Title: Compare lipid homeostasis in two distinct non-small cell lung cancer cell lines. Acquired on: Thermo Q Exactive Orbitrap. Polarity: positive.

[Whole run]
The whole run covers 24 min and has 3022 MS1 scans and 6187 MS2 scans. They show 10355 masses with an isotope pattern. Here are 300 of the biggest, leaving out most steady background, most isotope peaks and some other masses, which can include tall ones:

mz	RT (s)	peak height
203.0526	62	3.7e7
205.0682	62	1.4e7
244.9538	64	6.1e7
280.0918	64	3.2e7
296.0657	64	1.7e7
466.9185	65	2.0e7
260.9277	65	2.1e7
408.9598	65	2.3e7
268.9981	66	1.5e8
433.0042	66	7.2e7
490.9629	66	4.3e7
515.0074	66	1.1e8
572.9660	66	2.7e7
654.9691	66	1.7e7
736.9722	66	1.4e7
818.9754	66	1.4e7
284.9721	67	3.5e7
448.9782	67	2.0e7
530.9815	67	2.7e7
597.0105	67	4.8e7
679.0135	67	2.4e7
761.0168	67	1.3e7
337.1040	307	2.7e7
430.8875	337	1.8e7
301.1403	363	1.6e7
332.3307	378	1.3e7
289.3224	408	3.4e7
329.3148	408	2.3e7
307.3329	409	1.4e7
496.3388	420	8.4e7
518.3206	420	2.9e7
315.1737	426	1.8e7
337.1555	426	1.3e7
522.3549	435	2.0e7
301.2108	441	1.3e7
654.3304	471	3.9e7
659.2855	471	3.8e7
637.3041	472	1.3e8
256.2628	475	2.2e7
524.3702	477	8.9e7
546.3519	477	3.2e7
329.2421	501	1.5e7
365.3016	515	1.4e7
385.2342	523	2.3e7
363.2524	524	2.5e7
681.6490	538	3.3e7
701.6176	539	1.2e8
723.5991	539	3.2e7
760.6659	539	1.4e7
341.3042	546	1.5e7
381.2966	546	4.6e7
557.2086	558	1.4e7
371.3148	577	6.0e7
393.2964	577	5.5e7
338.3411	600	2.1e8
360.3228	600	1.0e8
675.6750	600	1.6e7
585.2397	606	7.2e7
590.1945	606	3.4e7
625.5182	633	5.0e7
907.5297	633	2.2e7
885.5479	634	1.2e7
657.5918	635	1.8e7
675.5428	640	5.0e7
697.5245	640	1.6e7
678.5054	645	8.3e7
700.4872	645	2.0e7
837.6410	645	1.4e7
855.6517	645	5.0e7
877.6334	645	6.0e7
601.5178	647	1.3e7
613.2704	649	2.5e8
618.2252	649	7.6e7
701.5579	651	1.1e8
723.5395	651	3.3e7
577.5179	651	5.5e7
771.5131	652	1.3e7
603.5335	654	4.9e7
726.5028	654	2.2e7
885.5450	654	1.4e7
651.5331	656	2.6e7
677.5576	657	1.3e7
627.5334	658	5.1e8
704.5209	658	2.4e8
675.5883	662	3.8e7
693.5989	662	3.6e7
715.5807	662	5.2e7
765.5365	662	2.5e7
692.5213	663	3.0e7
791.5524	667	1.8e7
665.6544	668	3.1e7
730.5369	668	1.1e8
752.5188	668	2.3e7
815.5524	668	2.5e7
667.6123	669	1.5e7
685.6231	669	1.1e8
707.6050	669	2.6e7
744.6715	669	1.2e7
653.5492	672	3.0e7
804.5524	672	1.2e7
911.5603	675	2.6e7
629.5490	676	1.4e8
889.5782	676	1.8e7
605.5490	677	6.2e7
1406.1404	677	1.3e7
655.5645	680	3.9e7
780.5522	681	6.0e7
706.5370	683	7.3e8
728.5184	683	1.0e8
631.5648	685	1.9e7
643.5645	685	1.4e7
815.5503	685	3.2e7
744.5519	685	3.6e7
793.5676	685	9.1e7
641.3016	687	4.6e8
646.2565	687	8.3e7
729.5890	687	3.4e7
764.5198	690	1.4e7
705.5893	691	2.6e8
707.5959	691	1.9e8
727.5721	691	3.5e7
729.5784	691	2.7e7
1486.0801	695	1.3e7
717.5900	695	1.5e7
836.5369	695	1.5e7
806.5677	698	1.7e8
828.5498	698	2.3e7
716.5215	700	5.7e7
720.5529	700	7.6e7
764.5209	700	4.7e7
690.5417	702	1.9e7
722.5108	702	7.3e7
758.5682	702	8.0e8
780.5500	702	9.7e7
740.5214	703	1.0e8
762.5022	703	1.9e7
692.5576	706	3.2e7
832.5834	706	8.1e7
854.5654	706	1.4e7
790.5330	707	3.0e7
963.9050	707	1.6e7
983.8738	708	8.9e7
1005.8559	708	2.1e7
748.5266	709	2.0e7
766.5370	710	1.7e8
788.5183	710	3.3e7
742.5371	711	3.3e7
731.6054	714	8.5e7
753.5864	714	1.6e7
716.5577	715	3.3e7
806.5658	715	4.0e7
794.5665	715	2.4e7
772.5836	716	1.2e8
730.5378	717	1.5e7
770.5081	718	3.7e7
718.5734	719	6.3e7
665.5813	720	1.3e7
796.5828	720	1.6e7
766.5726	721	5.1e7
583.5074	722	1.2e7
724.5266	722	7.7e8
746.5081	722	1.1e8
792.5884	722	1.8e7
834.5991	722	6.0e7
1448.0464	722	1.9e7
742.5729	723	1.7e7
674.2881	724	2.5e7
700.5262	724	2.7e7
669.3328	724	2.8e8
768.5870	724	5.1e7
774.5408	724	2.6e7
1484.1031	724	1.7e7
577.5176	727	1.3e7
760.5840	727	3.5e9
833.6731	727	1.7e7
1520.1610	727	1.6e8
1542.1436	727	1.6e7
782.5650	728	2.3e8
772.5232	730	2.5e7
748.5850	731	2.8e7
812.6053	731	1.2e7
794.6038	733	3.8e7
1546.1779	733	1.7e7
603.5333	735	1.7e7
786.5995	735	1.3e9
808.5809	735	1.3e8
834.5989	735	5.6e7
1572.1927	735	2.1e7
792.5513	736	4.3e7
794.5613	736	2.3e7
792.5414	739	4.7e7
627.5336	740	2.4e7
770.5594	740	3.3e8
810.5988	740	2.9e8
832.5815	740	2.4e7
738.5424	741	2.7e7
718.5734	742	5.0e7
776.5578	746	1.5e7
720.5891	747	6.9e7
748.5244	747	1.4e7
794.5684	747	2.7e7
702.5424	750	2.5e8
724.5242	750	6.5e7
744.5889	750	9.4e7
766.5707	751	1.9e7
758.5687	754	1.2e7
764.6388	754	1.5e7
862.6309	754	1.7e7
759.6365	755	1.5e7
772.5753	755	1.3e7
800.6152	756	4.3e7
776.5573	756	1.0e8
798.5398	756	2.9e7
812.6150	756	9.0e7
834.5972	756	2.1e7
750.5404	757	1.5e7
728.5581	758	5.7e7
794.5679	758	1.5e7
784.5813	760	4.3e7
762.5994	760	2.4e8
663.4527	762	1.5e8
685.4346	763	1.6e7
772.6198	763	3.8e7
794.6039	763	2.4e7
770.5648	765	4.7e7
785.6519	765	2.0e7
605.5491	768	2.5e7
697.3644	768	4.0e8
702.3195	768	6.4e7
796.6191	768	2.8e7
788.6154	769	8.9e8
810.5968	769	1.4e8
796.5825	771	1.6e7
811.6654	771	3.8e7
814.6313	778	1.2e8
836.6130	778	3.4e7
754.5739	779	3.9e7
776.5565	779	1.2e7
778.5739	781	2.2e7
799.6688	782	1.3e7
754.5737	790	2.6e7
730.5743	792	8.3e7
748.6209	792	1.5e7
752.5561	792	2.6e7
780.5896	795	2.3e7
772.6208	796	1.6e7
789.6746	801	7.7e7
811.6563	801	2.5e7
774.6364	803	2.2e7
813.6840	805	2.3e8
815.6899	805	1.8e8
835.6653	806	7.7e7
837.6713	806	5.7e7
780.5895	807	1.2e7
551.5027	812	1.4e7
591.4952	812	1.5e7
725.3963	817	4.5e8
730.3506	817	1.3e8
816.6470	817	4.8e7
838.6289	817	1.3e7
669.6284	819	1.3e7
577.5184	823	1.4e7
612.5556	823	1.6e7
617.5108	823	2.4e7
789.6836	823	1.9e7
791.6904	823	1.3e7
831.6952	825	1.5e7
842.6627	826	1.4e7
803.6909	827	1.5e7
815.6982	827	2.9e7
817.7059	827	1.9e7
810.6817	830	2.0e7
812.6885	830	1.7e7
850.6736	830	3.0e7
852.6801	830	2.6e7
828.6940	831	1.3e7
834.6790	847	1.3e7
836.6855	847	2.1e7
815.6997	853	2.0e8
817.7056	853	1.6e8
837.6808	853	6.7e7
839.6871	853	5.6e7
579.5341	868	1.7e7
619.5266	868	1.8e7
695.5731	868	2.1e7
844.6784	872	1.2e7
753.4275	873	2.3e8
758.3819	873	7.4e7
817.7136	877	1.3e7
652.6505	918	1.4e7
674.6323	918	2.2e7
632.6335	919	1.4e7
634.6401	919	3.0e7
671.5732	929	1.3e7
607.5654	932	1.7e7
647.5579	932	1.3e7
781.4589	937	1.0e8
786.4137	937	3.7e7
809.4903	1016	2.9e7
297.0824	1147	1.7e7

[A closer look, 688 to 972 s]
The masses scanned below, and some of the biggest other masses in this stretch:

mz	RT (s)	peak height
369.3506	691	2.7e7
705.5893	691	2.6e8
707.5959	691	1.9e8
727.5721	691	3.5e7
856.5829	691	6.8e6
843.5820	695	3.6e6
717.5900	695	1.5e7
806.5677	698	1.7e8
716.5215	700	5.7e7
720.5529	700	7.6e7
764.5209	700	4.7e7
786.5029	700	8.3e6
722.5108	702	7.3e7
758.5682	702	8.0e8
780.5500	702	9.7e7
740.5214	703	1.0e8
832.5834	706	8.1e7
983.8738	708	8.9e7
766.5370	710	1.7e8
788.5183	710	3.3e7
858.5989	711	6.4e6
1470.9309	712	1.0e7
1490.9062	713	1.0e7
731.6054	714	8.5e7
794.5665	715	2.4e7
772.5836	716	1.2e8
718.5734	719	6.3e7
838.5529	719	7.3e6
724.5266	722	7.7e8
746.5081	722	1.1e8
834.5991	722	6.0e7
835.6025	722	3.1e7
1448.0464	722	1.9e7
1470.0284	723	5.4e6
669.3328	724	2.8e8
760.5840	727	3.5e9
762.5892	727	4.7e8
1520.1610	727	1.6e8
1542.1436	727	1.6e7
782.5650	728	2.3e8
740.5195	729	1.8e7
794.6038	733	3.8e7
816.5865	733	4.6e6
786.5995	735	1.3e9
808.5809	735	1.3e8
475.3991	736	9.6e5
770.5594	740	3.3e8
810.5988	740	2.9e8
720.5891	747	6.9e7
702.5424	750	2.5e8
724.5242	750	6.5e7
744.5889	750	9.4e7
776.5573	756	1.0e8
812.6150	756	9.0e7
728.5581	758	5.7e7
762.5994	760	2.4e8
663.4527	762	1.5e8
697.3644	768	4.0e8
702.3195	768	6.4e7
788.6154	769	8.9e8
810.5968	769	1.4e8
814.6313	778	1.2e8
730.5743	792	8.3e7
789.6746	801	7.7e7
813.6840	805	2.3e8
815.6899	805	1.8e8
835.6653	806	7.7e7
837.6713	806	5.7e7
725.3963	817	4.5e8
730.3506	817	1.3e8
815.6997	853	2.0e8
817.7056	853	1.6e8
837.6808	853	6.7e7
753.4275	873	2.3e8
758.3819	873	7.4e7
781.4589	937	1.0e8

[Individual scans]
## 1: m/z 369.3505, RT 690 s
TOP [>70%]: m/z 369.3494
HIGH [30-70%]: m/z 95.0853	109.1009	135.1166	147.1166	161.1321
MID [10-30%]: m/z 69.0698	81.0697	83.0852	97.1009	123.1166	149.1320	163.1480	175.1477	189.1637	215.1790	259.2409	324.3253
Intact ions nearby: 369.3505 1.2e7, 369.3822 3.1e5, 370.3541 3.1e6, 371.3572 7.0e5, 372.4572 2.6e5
The ion is C27H45+. Confidence 1.00. Class: Steroids and steroid derivatives.
Annotated peaks: 369.3494 C27H45+ (precursor); 259.2409 C19H31+; 215.1790 C16H23+; 189.1637 C14H21+; 175.1477 C13H19+; 163.1480 C12H19+; 161.1321 C12H17+; 149.1320 C11H17+; 147.1166 C11H15+; 135.1166 C10H15+; 123.1166 C9H15+; 109.1009 C8H13+; 97.1009 C7H13+; 95.0853 C7H11+; 83.0852 C6H11+; 81.0697 C6H9+; 69.0698 C5H9+

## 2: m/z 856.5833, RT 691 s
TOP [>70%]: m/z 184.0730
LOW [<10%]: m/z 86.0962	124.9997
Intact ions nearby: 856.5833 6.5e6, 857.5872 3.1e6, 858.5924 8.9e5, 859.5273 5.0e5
phosphatidylcholine; PC 42:9; C50H82NO8P; [M+H]+. Sum composition; the individual chains are not resolved.
Annotated peaks: 184.0730 C5H15NO4P+; 124.9997 C2H6O4P+; 86.0962 C5H12N+

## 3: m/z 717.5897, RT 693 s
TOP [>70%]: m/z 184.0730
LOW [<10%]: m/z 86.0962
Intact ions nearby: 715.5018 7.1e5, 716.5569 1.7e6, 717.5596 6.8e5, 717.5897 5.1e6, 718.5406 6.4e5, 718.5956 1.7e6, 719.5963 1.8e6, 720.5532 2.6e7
sphingomyelin; SM 35:1;O2; C40H81N2O6P; [M+H]+.
Annotated peaks: 184.0730 C5H15NO4P+; 86.0962 C5H12N+

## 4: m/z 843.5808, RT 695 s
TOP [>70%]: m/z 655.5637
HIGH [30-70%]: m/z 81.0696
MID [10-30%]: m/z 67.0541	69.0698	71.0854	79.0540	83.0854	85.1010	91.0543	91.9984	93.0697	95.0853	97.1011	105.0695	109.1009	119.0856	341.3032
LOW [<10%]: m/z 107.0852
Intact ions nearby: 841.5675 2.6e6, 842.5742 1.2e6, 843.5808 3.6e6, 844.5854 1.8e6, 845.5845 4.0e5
Low-mass fragments fit 119.0856 C9H11+, 109.1009 C8H13+, 107.0852 C8H11+, 105.0695 C8H9+, 97.1011 C7H13+, 95.0853 C7H11+, 93.0697 C7H9+, 91.0543 C7H7+, 85.1010 C6H13+, 83.0854 C6H11+, 81.0696 C6H9+, 79.0540 C6H7+, 71.0854 C5H11+, 69.0698 C5H9+, 67.0541 C5H7+. Commonly read as 91.0543 (benzyl or tropylium), though other structures fit.

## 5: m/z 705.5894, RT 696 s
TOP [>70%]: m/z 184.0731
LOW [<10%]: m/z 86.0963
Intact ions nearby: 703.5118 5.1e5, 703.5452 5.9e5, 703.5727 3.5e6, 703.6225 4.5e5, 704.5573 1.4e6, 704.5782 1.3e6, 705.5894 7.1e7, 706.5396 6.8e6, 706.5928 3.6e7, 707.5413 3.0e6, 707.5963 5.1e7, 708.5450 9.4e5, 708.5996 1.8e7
Level 3: SM 34:0;O2 | C39H81N2O6P | [M+H]+.
Annotated peaks: 184.0731 C5H15NO4P+; 86.0963 C5H12N+

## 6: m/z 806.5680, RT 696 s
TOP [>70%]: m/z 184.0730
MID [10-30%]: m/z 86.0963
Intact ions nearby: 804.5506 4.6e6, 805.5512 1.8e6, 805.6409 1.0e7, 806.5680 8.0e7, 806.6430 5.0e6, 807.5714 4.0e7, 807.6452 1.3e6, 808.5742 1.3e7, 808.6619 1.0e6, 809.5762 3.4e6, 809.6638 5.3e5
[M+H]+ of PC 38:6, C46H80NO8P (rule-based lipid annotation).
Annotated peaks: 184.0730 C5H15NO4P+; 86.0963 C5H12N+

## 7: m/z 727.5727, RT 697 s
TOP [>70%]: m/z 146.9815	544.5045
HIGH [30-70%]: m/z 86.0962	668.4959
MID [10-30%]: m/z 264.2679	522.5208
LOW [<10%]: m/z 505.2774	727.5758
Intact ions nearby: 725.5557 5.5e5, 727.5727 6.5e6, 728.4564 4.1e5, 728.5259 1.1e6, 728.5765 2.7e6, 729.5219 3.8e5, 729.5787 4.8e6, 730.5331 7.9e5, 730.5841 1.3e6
Elutes with scan 5, and together they fit one molecule, C39H81N2O6P, as [M+H]+ there and [M+Na]+ here. That would make the ion C39H81N2NaO6P+.
Annotated peaks: 727.5758 C39H81N2NaO6P+ (precursor); 668.4959 C36H72NNaO6P+; 544.5045 C34H67NNaO2+; 264.2679 C18H34N+; 146.9815 C2H5NaO4P+; 86.0962 C5H12N+

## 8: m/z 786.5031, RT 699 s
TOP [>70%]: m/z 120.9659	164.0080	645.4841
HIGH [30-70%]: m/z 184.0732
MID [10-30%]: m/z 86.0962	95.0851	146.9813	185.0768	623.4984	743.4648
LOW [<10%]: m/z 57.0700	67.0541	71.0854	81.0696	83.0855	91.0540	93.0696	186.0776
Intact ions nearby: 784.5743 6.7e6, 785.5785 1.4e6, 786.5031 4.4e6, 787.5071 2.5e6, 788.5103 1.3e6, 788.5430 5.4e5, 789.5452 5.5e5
Ion formula probably C43H74NNaO8P+. Confidence 0.59.
Annotated peaks: 164.0080 C2H8NNaO4P+; 146.9813 C2H5NaO4P+; 95.0851 C7H11+; 93.0696 C7H9+; 91.0540 C7H7+; 86.0962 C5H12N+; 83.0855 C6H11+; 81.0696 C6H9+; 71.0854 C5H11+; 67.0541 C5H7+; 57.0700 C4H9+

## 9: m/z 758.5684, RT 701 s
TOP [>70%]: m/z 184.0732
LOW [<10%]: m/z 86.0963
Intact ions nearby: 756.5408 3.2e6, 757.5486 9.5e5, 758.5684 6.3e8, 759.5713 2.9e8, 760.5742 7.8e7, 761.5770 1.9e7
[M+H]+ of PC 34:2, C42H80NO8P. Confidence 0.98.
Annotated peaks: 184.0732 C5H15NO4P+; 86.0963 C5H12N+

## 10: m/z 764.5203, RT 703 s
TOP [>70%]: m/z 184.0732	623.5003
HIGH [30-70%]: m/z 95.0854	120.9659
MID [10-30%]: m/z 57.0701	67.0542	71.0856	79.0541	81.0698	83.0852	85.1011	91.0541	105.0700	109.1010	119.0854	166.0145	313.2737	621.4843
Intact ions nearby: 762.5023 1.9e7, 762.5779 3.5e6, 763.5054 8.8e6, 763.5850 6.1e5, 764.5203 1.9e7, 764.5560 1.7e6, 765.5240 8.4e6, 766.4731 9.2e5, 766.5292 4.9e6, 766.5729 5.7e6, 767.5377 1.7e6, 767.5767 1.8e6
The ion is C43H75NO8P+. Confidence 0.96. Class: Glycerophospholipids.
Annotated peaks: 313.2737 C19H37O3+; 184.0732 C5H15NO4P+; 119.0854 C9H11+; 109.1010 C8H13+; 105.0700 C8H9+; 95.0854 C7H11+; 91.0541 C7H7+; 85.1011 C6H13+; 83.0852 C6H11+; 81.0698 C6H9+; 79.0541 C6H7+; 71.0856 C5H11+; 67.0542 C5H7+; 57.0701 C4H9+

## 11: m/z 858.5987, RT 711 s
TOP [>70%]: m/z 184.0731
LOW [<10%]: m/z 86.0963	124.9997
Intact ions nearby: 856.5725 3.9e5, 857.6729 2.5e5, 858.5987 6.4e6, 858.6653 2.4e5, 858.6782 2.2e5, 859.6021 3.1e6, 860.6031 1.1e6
Level 3: PC 42:8 | C50H84NO8P | [M+H]+.
Annotated peaks: 184.0731 C5H15NO4P+; 124.9997 C2H6O4P+; 86.0963 C5H12N+

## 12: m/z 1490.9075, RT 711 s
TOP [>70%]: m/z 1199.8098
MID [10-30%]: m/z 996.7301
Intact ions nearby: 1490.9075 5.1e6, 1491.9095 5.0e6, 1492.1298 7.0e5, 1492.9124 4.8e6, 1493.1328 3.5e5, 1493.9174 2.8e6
C73H133N3NaO26+; most likely C73H133N3O26 as [M+Na]+. No structure assigned. Confidence 0.83.
Candidates for C73H133N3O26 [M+Na]+, with the chance of each: GM2 d18:1/24:0, CCCCCCCCCCCCCC=CC(O)C(COC1OC(CO)C(OC2OC(CO)C(OC3OC(CO)C(O)C(O)C3NC(C)=O)C(OC3(C(=O)O)CC(O)C(NC(C)=O)C(C(O)C(O)CO)O3)C2O)C(O)C1O)NC(=O)CCCCCCCCCCCCCCCCCCCCCCC 0.15; GM2 d20:1/22:0, CCCCCCCCCCCCCCCC=CC(O)C(COC1OC(CO)C(OC2OC(CO)C(OC3OC(CO)C(O)C(O)C3NC(C)=O)C(OC3(C(=O)O)CC(O)C(NC(C)=O)C(C(O)C(O)CO)O3)C2O)C(O)C1O)NC(=O)CCCCCCCCCCCCCCCCCCCCC 0.04; not listed 0.81

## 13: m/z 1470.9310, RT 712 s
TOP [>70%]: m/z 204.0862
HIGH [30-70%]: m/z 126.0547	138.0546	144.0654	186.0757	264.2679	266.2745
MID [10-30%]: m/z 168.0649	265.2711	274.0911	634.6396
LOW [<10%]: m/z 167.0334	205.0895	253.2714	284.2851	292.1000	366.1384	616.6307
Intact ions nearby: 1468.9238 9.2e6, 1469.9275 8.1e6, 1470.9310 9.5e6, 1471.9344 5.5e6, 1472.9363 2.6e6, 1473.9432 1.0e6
Ion formula probably C73H134N3O26+. The selected precursor is its M+2 isotope peak. Confidence 0.76.

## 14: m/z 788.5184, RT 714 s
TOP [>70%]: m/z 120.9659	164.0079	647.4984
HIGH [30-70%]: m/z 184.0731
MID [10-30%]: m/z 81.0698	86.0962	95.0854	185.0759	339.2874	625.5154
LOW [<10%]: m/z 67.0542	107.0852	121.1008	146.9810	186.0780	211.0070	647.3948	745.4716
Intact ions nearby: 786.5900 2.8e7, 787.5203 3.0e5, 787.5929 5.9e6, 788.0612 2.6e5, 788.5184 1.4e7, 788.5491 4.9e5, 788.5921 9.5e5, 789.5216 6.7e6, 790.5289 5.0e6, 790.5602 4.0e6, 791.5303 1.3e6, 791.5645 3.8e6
Ion formula probably C43H76NNaO8P+.

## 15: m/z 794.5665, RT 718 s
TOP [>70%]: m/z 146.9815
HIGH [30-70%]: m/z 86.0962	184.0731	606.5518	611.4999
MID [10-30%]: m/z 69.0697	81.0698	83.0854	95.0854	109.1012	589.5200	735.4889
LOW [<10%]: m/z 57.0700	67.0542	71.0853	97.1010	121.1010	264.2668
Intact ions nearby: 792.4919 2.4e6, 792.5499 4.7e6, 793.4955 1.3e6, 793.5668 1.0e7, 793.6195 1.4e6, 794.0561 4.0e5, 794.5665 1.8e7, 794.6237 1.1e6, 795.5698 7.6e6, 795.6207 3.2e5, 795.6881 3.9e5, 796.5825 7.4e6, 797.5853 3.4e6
Ion formula probably C43H82NNaO8P+.
Annotated peaks: 146.9815 C2H5NaO4P+; 121.1010 C9H13+; 109.1012 C8H13+; 97.1010 C7H13+; 95.0854 C7H11+; 86.0962 C5H12N+; 83.0854 C6H11+; 81.0698 C6H9+; 71.0853 C5H11+; 69.0697 C5H9+; 67.0542 C5H7+; 57.0700 C4H9+

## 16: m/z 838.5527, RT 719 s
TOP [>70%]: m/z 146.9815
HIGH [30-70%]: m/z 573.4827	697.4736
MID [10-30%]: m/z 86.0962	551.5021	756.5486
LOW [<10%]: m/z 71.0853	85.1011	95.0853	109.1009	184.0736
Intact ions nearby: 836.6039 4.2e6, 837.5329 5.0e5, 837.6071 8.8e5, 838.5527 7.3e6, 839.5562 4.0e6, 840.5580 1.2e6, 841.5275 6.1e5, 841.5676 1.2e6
Low-mass fragments fit 95.0853 C7H11+, 86.0962 C5H12N+, 85.1011 C6H13+, 71.0853 C5H11+.

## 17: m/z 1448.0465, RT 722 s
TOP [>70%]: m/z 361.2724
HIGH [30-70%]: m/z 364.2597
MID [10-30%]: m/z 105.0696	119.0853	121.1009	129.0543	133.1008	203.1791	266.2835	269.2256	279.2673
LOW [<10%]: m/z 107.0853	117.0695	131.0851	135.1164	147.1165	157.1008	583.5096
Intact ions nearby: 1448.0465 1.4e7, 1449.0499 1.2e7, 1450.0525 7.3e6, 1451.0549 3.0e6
Likely the lipid PE O-36:5 (C41H74NO7P, [2M+H]+). Another ion of the same compound would help confirm this. Confidence 0.88.
Annotated peaks: 364.2597 C18H39NO4P+; 361.2724 C23H37O3+; 279.2673 C19H35O+; 266.2835 C18H36N+; 203.1791 C15H23+; 147.1165 C11H15+; 135.1164 C10H15+; 133.1008 C10H13+; 131.0851 C10H11+; 129.0543 C6H9O3+; 121.1009 C9H13+; 119.0853 C9H11+; 117.0695 C9H9+; 107.0853 C8H11+; 105.0696 C8H9+

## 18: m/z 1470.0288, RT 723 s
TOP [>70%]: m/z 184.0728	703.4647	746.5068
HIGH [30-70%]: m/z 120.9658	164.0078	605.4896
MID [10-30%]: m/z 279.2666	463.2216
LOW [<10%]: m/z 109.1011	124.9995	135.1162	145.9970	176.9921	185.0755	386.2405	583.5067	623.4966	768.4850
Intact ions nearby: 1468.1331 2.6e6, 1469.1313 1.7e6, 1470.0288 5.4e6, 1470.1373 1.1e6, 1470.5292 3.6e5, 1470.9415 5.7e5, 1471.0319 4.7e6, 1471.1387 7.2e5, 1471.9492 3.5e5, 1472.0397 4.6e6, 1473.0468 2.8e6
Elutes with scan 17, and together they fit one molecule, C41H74NO7P, as [2M+H]+ there and [2M+Na]+ here. That would make the ion C82H148N2NaO14P2+.

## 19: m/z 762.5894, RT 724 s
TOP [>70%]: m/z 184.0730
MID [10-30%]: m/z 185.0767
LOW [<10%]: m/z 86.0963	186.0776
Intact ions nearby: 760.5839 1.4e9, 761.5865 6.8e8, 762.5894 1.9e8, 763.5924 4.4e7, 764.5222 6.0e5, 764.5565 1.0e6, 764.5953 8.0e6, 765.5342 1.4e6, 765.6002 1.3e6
Likely the lipid PC 34:1 (C42H82NO8P, [M+H]+). The selected precursor is its M+2 isotope peak. Confidence 0.87.

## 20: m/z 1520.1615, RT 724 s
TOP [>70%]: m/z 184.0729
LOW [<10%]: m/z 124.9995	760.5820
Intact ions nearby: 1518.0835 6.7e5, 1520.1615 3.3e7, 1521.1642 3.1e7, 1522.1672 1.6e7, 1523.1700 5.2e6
Likely the lipid PC 34:1 (C42H82NO8P, [2M+H]+). Another ion of the same compound would help confirm this. Confidence 0.87.
Annotated peaks: 184.0729 C5H15NO4P+; 124.9995 C2H6O4P+

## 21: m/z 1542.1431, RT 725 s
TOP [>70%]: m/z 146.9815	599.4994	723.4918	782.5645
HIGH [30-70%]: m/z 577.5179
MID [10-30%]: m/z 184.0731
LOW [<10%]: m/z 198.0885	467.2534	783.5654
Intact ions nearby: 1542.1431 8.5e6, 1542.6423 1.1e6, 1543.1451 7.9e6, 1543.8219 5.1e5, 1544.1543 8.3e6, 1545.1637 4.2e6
Appears at about the same time as scan 20, and together they fit one molecule, C42H82NO8P, as [2M+H]+ there and [2M+Na]+ here. The ion is then C84H164N2NaO16P2+.

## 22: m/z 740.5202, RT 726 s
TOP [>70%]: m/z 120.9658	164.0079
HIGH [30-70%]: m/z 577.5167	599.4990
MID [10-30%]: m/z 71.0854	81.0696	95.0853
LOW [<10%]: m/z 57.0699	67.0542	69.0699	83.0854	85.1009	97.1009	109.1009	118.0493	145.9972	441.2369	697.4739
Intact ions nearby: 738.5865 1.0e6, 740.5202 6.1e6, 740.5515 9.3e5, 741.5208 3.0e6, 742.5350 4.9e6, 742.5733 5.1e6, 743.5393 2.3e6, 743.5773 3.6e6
C39H76NNaO8P+; most likely C39H76NO8P as [M+Na]+. No structure assigned. Confidence 0.88. Class: Glycerophospholipids.
Annotated peaks: 697.4739 C37H71NaO8P+; 599.4990 C37H68NaO4+; 441.2369 C21H39NaO6P+; 164.0079 C2H8NNaO4P+; 145.9972 C2H6NNaO3P+; 118.0493 C4H8NO3+; 109.1009 C8H13+; 97.1009 C7H13+; 95.0853 C7H11+; 85.1009 C6H13+; 83.0854 C6H11+; 81.0696 C6H9+; 71.0854 C5H11+; 69.0699 C5H9+; 67.0542 C5H7+; 57.0699 C4H9+

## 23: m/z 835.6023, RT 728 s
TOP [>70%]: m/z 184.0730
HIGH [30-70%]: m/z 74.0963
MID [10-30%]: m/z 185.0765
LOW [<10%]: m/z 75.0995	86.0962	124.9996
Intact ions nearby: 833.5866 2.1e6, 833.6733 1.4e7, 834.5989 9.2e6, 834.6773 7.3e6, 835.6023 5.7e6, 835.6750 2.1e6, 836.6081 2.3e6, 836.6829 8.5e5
Likely the lipid PC 40:6 (C48H84NO8P, [M+H]+). The selected precursor is its M+1 isotope peak. Confidence 0.90.

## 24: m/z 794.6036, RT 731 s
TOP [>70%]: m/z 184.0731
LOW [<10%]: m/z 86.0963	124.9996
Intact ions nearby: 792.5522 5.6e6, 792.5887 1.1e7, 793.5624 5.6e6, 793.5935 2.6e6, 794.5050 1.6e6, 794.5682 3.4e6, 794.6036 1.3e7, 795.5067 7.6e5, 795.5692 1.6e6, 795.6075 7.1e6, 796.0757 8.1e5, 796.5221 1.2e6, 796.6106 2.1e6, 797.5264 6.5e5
Level 3: PC O-38:5 | C46H84NO7P | [M+H]+. Sum composition; the individual chains are not resolved.
Annotated peaks: 184.0731 C5H15NO4P+; 124.9996 C2H6O4P+; 86.0963 C5H12N+

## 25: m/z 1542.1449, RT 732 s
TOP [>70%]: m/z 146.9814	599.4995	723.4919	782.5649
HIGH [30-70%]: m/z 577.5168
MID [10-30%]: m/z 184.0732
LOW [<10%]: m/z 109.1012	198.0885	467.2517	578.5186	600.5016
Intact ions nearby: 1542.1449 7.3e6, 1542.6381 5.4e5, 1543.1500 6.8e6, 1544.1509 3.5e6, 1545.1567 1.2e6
Appears at about the same time as scan 20, and the two masses fit one molecule, C42H82NO8P, as [2M+H]+ there and [2M+Na]+ here. The ion is then C84H164N2NaO16P2+.

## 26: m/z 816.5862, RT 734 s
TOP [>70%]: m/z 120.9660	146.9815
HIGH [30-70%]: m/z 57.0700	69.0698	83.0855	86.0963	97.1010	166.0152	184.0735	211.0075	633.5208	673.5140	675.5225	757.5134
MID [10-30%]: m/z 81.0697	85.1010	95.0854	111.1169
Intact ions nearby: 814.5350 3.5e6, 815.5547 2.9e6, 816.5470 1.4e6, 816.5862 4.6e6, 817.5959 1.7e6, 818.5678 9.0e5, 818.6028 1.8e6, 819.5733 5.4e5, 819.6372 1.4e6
Elutes with scan 24, and the two masses fit one molecule, C46H84NO7P, as [M+H]+ there and [M+Na]+ here. So this ion is probably C46H84NNaO7P+.
Annotated peaks: 757.5134 C43H75NaO7P+; 146.9815 C2H5NaO4P+; 111.1169 C8H15+; 97.1010 C7H13+; 95.0854 C7H11+; 86.0963 C5H12N+; 85.1010 C6H13+; 83.0855 C6H11+; 81.0697 C6H9+; 69.0698 C5H9+; 57.0700 C4H9+

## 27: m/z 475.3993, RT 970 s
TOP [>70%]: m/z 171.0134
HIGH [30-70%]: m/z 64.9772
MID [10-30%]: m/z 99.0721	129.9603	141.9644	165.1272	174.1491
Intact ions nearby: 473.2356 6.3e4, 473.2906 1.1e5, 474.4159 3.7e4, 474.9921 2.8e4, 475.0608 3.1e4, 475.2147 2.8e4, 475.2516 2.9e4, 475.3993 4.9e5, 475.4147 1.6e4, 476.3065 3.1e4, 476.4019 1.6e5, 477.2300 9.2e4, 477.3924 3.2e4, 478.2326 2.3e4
Low-mass fragments fit 174.1491 C9H20NO2+, 165.1272 C11H17O+.

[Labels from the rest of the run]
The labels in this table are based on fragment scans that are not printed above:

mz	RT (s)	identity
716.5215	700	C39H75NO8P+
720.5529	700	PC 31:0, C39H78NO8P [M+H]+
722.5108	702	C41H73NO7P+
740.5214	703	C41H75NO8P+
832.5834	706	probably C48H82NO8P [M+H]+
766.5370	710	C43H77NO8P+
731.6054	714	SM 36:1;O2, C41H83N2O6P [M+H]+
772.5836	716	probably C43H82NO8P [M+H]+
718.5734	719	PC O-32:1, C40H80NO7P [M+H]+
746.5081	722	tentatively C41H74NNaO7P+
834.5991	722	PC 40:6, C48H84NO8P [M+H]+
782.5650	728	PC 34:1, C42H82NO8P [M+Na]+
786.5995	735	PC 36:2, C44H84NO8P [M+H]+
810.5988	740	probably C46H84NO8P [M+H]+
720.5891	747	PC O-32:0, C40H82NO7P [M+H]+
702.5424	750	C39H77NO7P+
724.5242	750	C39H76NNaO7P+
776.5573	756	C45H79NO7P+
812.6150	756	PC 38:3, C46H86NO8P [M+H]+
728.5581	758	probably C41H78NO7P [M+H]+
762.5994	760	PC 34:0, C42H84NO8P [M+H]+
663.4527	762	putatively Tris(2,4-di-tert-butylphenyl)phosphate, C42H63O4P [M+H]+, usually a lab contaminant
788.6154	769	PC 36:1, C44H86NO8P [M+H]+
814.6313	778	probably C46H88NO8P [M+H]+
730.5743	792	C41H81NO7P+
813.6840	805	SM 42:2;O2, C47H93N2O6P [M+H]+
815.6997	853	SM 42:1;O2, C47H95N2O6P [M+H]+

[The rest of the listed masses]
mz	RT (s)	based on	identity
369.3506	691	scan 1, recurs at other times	C27H45+ (perhaps background, or a peak's tail)
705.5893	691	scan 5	SM 34:0;O2, C39H81N2O6P [M+H]+
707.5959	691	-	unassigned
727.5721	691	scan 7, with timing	probably [M+Na]+ of the molecule that gives 705.5893 (SM 34:0;O2)
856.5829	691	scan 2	PC 42:9, C50H82NO8P [M+H]+
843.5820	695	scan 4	unassigned
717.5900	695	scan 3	SM 35:1;O2, C40H81N2O6P [M+H]+
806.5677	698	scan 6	PC 38:6, C46H80NO8P [M+H]+
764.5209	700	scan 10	C43H75NO8P+
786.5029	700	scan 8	tentatively C43H74NNaO8P+
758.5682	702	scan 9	PC 34:2, C42H80NO8P [M+H]+
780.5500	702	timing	probably [M+Na]+ of the molecule that gives 758.5682 (PC 34:2)
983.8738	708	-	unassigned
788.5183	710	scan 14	tentatively C43H76NNaO8P+
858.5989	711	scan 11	PC 42:8, C50H84NO8P [M+H]+
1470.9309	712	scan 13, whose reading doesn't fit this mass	unassigned
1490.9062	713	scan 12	probably C73H133N3O26 [M+Na]+
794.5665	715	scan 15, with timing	probably [M+Na]+ of the molecule that gives 772.5836 (C43H82NO8P)
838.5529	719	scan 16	unassigned
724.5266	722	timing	probably [M+H]+ of the molecule that gives 1448.0464 (likely PE O-36:5)
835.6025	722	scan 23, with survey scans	probably an isotope peak of 834.5991
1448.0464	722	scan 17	likely PE O-36:5, C41H74NO7P [2M+H]+
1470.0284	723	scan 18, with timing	probably [2M+Na]+ of the molecule that gives 1448.0464 (likely PE O-36:5)
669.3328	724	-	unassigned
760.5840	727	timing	probably [M+H]+ of the molecule that gives 782.5650 (PC 34:1)
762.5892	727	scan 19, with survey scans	probably an isotope peak of 760.5840
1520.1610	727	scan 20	likely PC 34:1, C42H82NO8P [2M+H]+
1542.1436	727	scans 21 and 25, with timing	probably [2M+Na]+ of the molecule that gives 782.5650 (PC 34:1)
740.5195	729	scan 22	probably C39H76NO8P [M+Na]+
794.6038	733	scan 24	PC O-38:5, C46H84NO7P [M+H]+
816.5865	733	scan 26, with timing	probably [M+Na]+ of the molecule that gives 794.6038 (PC O-38:5)
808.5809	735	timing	probably [M+Na]+ of the molecule that gives 786.5995 (PC 36:2)
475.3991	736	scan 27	unassigned
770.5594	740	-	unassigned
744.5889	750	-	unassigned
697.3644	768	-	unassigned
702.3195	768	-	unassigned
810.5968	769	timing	probably [M+Na]+ of the molecule that gives 788.6154 (PC 36:1)
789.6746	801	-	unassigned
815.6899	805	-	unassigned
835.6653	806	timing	probably [M+Na]+ of the molecule that gives 813.6840 (SM 42:2;O2)
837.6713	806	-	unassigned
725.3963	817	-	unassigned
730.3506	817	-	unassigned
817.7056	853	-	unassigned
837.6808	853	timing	probably [M+Na]+ of the molecule that gives 815.6997 (SM 42:1;O2)
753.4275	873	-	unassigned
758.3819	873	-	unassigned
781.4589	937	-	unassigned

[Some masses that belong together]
- At 691 s, 2 masses probably come from one molecule, SM 34:0;O2 (C39H81N2O6P): 705.5893 [M+H]+ and 727.5721 [M+Na]+.
- At 702 s, 2 masses probably come from one molecule, PC 34:2 (C42H80NO8P): 758.5682 [M+H]+ and 780.5500 [M+Na]+.
- At 716 s, 2 masses probably come from one molecule, C43H82NO8P: 772.5836 [M+H]+ and 794.5665 [M+Na]+.
- At 722 s, 3 masses probably come from one molecule, likely PE O-36:5 (C41H74NO7P): 1448.0464 [2M+H]+, 724.5266 [M+H]+ and 1470.0284 [2M+Na]+.
- At 728 s, 3 masses probably come from one molecule, PC 34:1 (C42H82NO8P): 782.5650 [M+Na]+, 760.5840 [M+H]+ and 1542.1436 [2M+Na]+.
- At 733 s, 2 masses probably come from one molecule, PC O-38:5 (C46H84NO7P): 794.6038 [M+H]+ and 816.5865 [M+Na]+.
- At 735 s, 2 masses probably come from one molecule, PC 36:2 (C44H84NO8P): 786.5995 [M+H]+ and 808.5809 [M+Na]+.
- At 769 s, 2 masses probably come from one molecule, PC 36:1 (C44H86NO8P): 788.6154 [M+H]+ and 810.5968 [M+Na]+.
- At 805 s, 2 masses probably come from one molecule, SM 42:2;O2 (C47H93N2O6P): 813.6840 [M+H]+ and 835.6653 [M+Na]+.
- At 853 s, 2 masses probably come from one molecule, SM 42:1;O2 (C47H95N2O6P): 815.6997 [M+H]+ and 837.6808 [M+Na]+.